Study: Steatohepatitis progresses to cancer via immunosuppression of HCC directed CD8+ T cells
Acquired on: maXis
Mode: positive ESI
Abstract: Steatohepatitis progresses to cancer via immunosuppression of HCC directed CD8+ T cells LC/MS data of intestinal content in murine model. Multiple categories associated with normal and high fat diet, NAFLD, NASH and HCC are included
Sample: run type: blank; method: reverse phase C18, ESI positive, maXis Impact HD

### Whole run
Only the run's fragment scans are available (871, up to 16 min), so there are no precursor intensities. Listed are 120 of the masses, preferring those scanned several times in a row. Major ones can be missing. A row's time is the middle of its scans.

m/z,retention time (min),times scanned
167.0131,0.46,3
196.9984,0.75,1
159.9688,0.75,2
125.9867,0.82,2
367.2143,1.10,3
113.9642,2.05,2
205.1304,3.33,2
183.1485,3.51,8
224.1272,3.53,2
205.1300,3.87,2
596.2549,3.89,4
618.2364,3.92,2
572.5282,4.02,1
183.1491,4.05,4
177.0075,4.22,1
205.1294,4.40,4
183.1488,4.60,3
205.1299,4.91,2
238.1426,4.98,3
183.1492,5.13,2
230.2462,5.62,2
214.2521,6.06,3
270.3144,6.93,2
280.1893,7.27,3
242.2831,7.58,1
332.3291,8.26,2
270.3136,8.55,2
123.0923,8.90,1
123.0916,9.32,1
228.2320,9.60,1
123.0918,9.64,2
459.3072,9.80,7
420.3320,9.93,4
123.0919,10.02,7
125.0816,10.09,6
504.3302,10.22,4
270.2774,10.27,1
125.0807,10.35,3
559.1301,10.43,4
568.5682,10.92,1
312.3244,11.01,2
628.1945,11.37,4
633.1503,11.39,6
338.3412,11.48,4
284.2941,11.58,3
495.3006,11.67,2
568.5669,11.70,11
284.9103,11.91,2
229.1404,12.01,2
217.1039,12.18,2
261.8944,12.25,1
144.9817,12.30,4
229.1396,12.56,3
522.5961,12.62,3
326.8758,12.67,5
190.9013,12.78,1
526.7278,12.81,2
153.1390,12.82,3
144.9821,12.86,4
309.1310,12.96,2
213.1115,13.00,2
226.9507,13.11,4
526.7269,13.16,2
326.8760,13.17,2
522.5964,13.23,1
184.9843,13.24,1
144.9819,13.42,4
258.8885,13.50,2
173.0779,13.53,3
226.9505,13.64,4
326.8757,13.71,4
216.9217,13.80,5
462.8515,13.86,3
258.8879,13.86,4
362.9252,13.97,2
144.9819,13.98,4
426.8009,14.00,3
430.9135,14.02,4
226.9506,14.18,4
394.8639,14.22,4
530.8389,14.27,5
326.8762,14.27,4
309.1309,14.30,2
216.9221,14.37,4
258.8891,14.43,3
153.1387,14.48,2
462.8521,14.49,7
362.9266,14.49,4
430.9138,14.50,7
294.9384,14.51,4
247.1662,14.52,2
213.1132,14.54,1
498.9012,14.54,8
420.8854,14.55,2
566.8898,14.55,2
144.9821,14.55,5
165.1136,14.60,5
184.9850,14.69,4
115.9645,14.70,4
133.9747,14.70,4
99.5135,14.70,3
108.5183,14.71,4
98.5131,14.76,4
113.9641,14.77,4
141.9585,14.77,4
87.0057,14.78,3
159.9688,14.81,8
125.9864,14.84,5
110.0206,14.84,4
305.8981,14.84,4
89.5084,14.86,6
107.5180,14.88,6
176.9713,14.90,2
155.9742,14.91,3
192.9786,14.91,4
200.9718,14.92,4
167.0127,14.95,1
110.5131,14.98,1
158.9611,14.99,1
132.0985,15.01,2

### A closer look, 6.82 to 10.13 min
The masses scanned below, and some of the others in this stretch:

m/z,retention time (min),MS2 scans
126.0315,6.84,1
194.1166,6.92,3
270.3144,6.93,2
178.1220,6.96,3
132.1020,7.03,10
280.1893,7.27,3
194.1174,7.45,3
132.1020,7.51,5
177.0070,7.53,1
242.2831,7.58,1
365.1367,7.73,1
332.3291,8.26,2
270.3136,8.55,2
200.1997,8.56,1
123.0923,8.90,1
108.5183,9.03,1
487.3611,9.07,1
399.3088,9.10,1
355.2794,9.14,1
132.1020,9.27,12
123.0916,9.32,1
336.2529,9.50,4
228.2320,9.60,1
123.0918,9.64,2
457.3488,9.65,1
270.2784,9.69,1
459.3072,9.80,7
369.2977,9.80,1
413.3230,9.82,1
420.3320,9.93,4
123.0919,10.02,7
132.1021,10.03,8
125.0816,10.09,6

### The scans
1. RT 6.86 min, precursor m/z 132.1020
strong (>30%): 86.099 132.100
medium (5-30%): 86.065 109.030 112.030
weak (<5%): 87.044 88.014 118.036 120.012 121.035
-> Ion formula C6H14NO2+; adduct and structure open.

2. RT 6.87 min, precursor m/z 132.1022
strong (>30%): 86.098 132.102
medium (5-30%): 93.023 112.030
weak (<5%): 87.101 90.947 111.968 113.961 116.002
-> Tentatively Leucine, CC(C)CC(N)C(=O)O or a related isomer (C6H13NO2, [M+H]+). Class: Carboxylic acids and derivatives.
Peak assignments: 86.098 C5H12N+ (CH2O2 lost) | 132.102 C6H14NO2+ precursor

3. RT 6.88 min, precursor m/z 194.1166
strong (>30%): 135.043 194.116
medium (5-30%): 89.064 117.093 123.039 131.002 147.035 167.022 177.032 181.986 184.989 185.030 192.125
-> Tentative composition C11H16NO2+. This scan alone may not settle the call.

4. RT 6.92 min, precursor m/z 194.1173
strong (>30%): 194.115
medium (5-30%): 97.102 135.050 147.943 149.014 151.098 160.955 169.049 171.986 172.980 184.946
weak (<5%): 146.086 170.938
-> Tentative composition C11H16NO2+. This scan alone may not settle the call.

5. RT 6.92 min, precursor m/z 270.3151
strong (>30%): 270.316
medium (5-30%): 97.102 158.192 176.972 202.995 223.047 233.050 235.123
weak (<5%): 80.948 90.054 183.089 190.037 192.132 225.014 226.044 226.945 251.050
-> Unassigned.

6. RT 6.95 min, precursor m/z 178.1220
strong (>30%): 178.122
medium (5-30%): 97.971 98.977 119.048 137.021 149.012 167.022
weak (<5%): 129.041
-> Tentative composition C11H16NO+. This scan alone may not settle the call.

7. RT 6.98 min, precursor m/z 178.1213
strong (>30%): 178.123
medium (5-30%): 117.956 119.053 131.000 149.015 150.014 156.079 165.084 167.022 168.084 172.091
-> Ion formula C11H16NO+; adduct and structure open. This scan alone may not settle the call.

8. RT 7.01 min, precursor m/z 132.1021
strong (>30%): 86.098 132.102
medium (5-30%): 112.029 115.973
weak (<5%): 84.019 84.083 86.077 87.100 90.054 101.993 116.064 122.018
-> Ion C6H14NO2+, likely [M+H]+ of C6H13NO2; structure open. Class: Carboxylic acids and derivatives. This scan alone may not settle the call.
Peak assignments: 86.098 C5H12N+ (CH2O2 lost) | 132.102 C6H14NO2+ precursor
Candidates for C6H13NO2 [M+H]+, with the chance of each: Leucine, CC(C)CC(N)C(=O)O 0.41 | Isoleucine, CCC(C)C(N)C(=O)O 0.08 | not listed 0.51

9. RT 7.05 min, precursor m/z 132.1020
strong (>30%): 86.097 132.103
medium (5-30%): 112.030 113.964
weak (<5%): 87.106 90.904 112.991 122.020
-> Tentatively Leucine, CC(C)CC(N)C(=O)O or a related isomer (C6H13NO2, [M+H]+). Class: Carboxylic acids and derivatives.
Peak assignments: 86.097 C5H12N+ (CH2O2 lost) | 132.103 C6H14NO2+ precursor

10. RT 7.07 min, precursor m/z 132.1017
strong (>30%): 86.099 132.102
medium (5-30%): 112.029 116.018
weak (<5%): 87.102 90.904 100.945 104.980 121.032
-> Ion formula C6H14NO2+; adduct and structure open. This scan alone may not settle the call.

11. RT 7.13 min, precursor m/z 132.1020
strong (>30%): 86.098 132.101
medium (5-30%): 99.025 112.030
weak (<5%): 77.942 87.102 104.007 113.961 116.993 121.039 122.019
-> Tentatively Leucine, CC(C)CC(N)C(=O)O or a related isomer (C6H13NO2, [M+H]+). Class: Carboxylic acids and derivatives. This scan alone may not settle the call.
Peak assignments: 86.098 C5H12N+ (CH2O2 lost) | 132.101 C6H14NO2+ precursor

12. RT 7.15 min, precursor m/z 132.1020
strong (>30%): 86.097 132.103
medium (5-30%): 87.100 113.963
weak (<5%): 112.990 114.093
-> Tentatively Leucine, CC(C)CC(N)C(=O)O or a related isomer (C6H13NO2, [M+H]+). Class: Carboxylic acids and derivatives.
Peak assignments: 86.097 C5H12N+ (CH2O2 lost) | 132.103 C6H14NO2+ precursor

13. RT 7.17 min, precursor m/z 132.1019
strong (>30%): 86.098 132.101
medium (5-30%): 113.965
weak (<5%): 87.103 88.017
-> Tentatively Leucine, CC(C)CC(N)C(=O)O or a related isomer (C6H13NO2, [M+H]+). Class: Carboxylic acids and derivatives.
Peak assignments: 86.098 C5H12N+ (CH2O2 lost) | 132.101 C6H14NO2+ precursor

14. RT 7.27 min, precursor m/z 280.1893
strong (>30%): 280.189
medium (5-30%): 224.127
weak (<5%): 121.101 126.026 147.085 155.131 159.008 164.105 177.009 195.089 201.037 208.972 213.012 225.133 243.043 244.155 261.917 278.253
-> Tentative composition C16H26NO3+.
Peak assignments: 121.101 C9H13+ | 224.127 C12H18NO3+ (C4H8 lost) | 280.189 C16H26NO3+ precursor

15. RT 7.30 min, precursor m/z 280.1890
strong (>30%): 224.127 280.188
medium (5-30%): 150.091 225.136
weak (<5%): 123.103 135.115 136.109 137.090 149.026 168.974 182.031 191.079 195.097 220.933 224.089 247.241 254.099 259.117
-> Tentative composition C16H26NO3+.
Peak assignments: 150.091 C9H12NO+ | 224.127 C12H18NO3+ (C4H8 lost) | 280.188 C16H26NO3+ precursor

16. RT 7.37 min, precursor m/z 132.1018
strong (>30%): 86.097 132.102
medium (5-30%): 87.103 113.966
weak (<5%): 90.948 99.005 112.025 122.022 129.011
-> Tentatively Leucine, CC(C)CC(N)C(=O)O or a related isomer (C6H13NO2, [M+H]+). Class: Carboxylic acids and derivatives.
Peak assignments: 86.097 C5H12N+ (CH2O2 lost) | 132.102 C6H14NO2+ precursor

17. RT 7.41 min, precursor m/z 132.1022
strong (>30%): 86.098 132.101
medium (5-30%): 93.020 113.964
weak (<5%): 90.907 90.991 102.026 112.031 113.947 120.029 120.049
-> Ion formula C6H14NO2+; adduct and structure open. This scan alone may not settle the call.

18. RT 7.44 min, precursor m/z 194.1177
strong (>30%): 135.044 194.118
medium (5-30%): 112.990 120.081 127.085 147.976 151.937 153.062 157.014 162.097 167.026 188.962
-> Tentative composition C11H16NO2+.

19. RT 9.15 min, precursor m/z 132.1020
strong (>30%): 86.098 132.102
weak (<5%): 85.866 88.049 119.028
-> Ion C6H14NO2+, likely [M+H]+ of C6H13NO2; structure open. Class: Carboxylic acids and derivatives.
Peak assignments: 86.098 C5H12N+ (CH2O2 lost) | 132.102 C6H14NO2+ precursor
Candidates for C6H13NO2 [M+H]+, with the chance of each: Isoleucine, CCC(C)C(N)C(=O)O 0.26 | Leucine, CC(C)CC(N)C(=O)O 0.05 | not listed 0.69

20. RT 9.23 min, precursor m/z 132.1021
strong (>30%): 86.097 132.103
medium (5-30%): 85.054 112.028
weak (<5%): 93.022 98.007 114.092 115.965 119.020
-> Ion C6H14NO2+, likely [M+H]+ of C6H13NO2; structure open. Class: Carboxylic acids and derivatives.
Peak assignments: 86.097 C5H12N+ (CH2O2 lost) | 132.103 C6H14NO2+ precursor
Candidates for C6H13NO2 [M+H]+, with the chance of each: Leucine, CC(C)CC(N)C(=O)O 0.13 | Isoleucine, CCC(C)C(N)C(=O)O 0.05 | not listed 0.82

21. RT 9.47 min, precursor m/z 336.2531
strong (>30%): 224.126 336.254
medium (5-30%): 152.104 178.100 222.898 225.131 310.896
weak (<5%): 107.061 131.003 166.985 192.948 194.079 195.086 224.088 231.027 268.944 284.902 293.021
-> Ion formula C20H34NO3+; adduct and structure open.
Peak assignments: 194.079 C10H12NO3+ | 224.126 C12H18NO3+ | 336.254 C20H34NO3+ precursor

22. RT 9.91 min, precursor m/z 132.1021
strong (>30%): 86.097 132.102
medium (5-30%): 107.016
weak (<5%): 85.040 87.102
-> Ion C6H14NO2+, likely [M+H]+ of C6H13NO2; structure open. Class: Carboxylic acids and derivatives.
Peak assignments: 86.097 C5H12N+ (CH2O2 lost) | 132.102 C6H14NO2+ precursor
Candidates for C6H13NO2 [M+H]+, with the chance of each: Leucine, CC(C)CC(N)C(=O)O 0.26 | not listed 0.74

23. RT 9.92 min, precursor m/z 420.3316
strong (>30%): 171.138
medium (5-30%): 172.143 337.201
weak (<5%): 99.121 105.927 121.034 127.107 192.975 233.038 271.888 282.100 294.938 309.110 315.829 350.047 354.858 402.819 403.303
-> Likely Triethylene glycol bis(2-ethylhexanoate), CCCCC(CC)C(=O)OCCOCCOCCOC(=O)C(CC)CCCC or a close isomer (C22H42O6, [M+NH4]+). This scan alone may not settle the call.
Peak assignments: 171.138 C10H19O2+
Candidates for C22H42O6 [M+NH4]+, with the chance of each: Triethylene glycol bis(2-ethylhexanoate), CCCCC(CC)C(=O)OCCOCCOCCOC(=O)C(CC)CCCC 0.33 | not listed 0.67

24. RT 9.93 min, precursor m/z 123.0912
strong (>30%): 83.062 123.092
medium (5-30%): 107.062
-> Ion C7H11N2+, likely [M+H]+ of C7H10N2; structure open.
Peak assignments: 83.062 C4H7N2+ (C3H4 lost) | 107.062 C6H7N2+ (CH4 lost) | 123.092 C7H11N2+ precursor
Candidates for C7H10N2 [M+H]+, with the chance of each: 2-Ethyl-3-methylpyrazine, 9CI, CCc1nccnc1C 0.10 | 2-ethyl-6-methylpyrazine, CCc1cncc(C)n1 0.03 | not listed 0.87

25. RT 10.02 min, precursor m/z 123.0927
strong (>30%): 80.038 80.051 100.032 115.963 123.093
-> Tentative composition C7H11N2+. This scan alone may not settle the call.
Peak assignments: 80.051 C5H6N+ (C2H5N lost) | 123.093 C7H11N2+ precursor

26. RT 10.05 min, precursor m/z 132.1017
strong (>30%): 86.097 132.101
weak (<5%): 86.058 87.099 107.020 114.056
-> Ion C6H14NO2+, likely [M+H]+ of C6H13NO2; structure open. Class: Carboxylic acids and derivatives.
Peak assignments: 86.097 C5H12N+ (CH2O2 lost) | 132.101 C6H14NO2+ precursor
Candidates for C6H13NO2 [M+H]+, with the chance of each: 2-(propylamino)propanoic acid, CCCNC(C)C(=O)O 0.07 | Leucine, CC(C)CC(N)C(=O)O 0.07 | not listed 0.86

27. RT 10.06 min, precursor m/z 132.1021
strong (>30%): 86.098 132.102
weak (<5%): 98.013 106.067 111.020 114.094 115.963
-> Tentatively Leucine, CC(C)CC(N)C(=O)O or a related isomer (C6H13NO2, [M+H]+). Class: Carboxylic acids and derivatives.
Peak assignments: 86.098 C5H12N+ (CH2O2 lost) | 132.102 C6H14NO2+ precursor

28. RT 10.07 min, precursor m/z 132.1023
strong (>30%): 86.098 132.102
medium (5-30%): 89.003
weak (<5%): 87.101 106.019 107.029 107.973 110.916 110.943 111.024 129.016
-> Ion C6H14NO2+, likely [M+H]+ of C6H13NO2; structure open. Class: Carboxylic acids and derivatives. This scan alone may not settle the call.
Peak assignments: 86.098 C5H12N+ (CH2O2 lost) | 132.102 C6H14NO2+ precursor
Candidates for C6H13NO2 [M+H]+, with the chance of each: 2-(propylamino)propanoic acid, CCCNC(C)C(=O)O 0.09 | Leucine, CC(C)CC(N)C(=O)O 0.08 | not listed 0.83

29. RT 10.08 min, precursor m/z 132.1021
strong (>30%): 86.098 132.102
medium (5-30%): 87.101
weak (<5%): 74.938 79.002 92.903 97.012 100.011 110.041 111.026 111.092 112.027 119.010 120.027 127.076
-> Ion formula C6H14NO2+; adduct and structure open. This scan alone may not settle the call.

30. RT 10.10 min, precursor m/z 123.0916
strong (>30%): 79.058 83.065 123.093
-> Tentative composition C7H11N2+. This scan alone may not settle the call.

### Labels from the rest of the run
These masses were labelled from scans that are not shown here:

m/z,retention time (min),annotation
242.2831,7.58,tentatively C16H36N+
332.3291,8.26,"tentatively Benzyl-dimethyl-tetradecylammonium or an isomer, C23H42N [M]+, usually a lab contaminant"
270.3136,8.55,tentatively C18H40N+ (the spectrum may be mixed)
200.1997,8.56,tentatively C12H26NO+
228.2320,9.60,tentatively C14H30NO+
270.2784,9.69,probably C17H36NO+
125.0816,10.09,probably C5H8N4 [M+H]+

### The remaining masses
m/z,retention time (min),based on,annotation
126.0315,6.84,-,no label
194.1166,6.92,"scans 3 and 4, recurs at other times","tentatively C11H16NO2+ (perhaps background, or a peak's tail)"
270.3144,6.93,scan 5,no label
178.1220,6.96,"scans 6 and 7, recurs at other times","tentatively C11H16NO+ (perhaps background, or a peak's tail)"
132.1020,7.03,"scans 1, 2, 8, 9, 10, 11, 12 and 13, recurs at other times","tentatively Leucine or an isomer, C6H13NO2 [M+H]+ (perhaps background, or a peak's tail)"
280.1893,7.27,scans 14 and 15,tentatively C16H26NO3+
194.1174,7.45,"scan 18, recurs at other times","tentatively C11H16NO2+ (perhaps background, or a peak's tail)"
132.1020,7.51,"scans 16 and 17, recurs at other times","tentatively Leucine or an isomer, C6H13NO2 [M+H]+ (perhaps background, or a peak's tail)"
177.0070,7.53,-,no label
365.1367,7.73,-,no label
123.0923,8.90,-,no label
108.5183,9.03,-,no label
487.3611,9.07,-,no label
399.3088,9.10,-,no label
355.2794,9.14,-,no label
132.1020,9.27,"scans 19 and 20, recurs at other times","probably C6H13NO2 [M+H]+ (perhaps background, or a peak's tail)"
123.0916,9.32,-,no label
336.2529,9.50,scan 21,C20H34NO3+
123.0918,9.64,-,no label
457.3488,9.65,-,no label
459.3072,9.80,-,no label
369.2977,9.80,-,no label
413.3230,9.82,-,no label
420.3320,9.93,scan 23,"likely Triethylene glycol bis(2-ethylhexanoate) or an isomer, C22H42O6 [M+NH4]+, usually a lab contaminant"
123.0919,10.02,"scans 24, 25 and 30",probably C7H10N2 [M+H]+
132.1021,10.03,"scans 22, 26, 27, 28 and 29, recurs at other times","tentatively Leucine or an isomer, C6H13NO2 [M+H]+ (perhaps background, or a peak's tail)"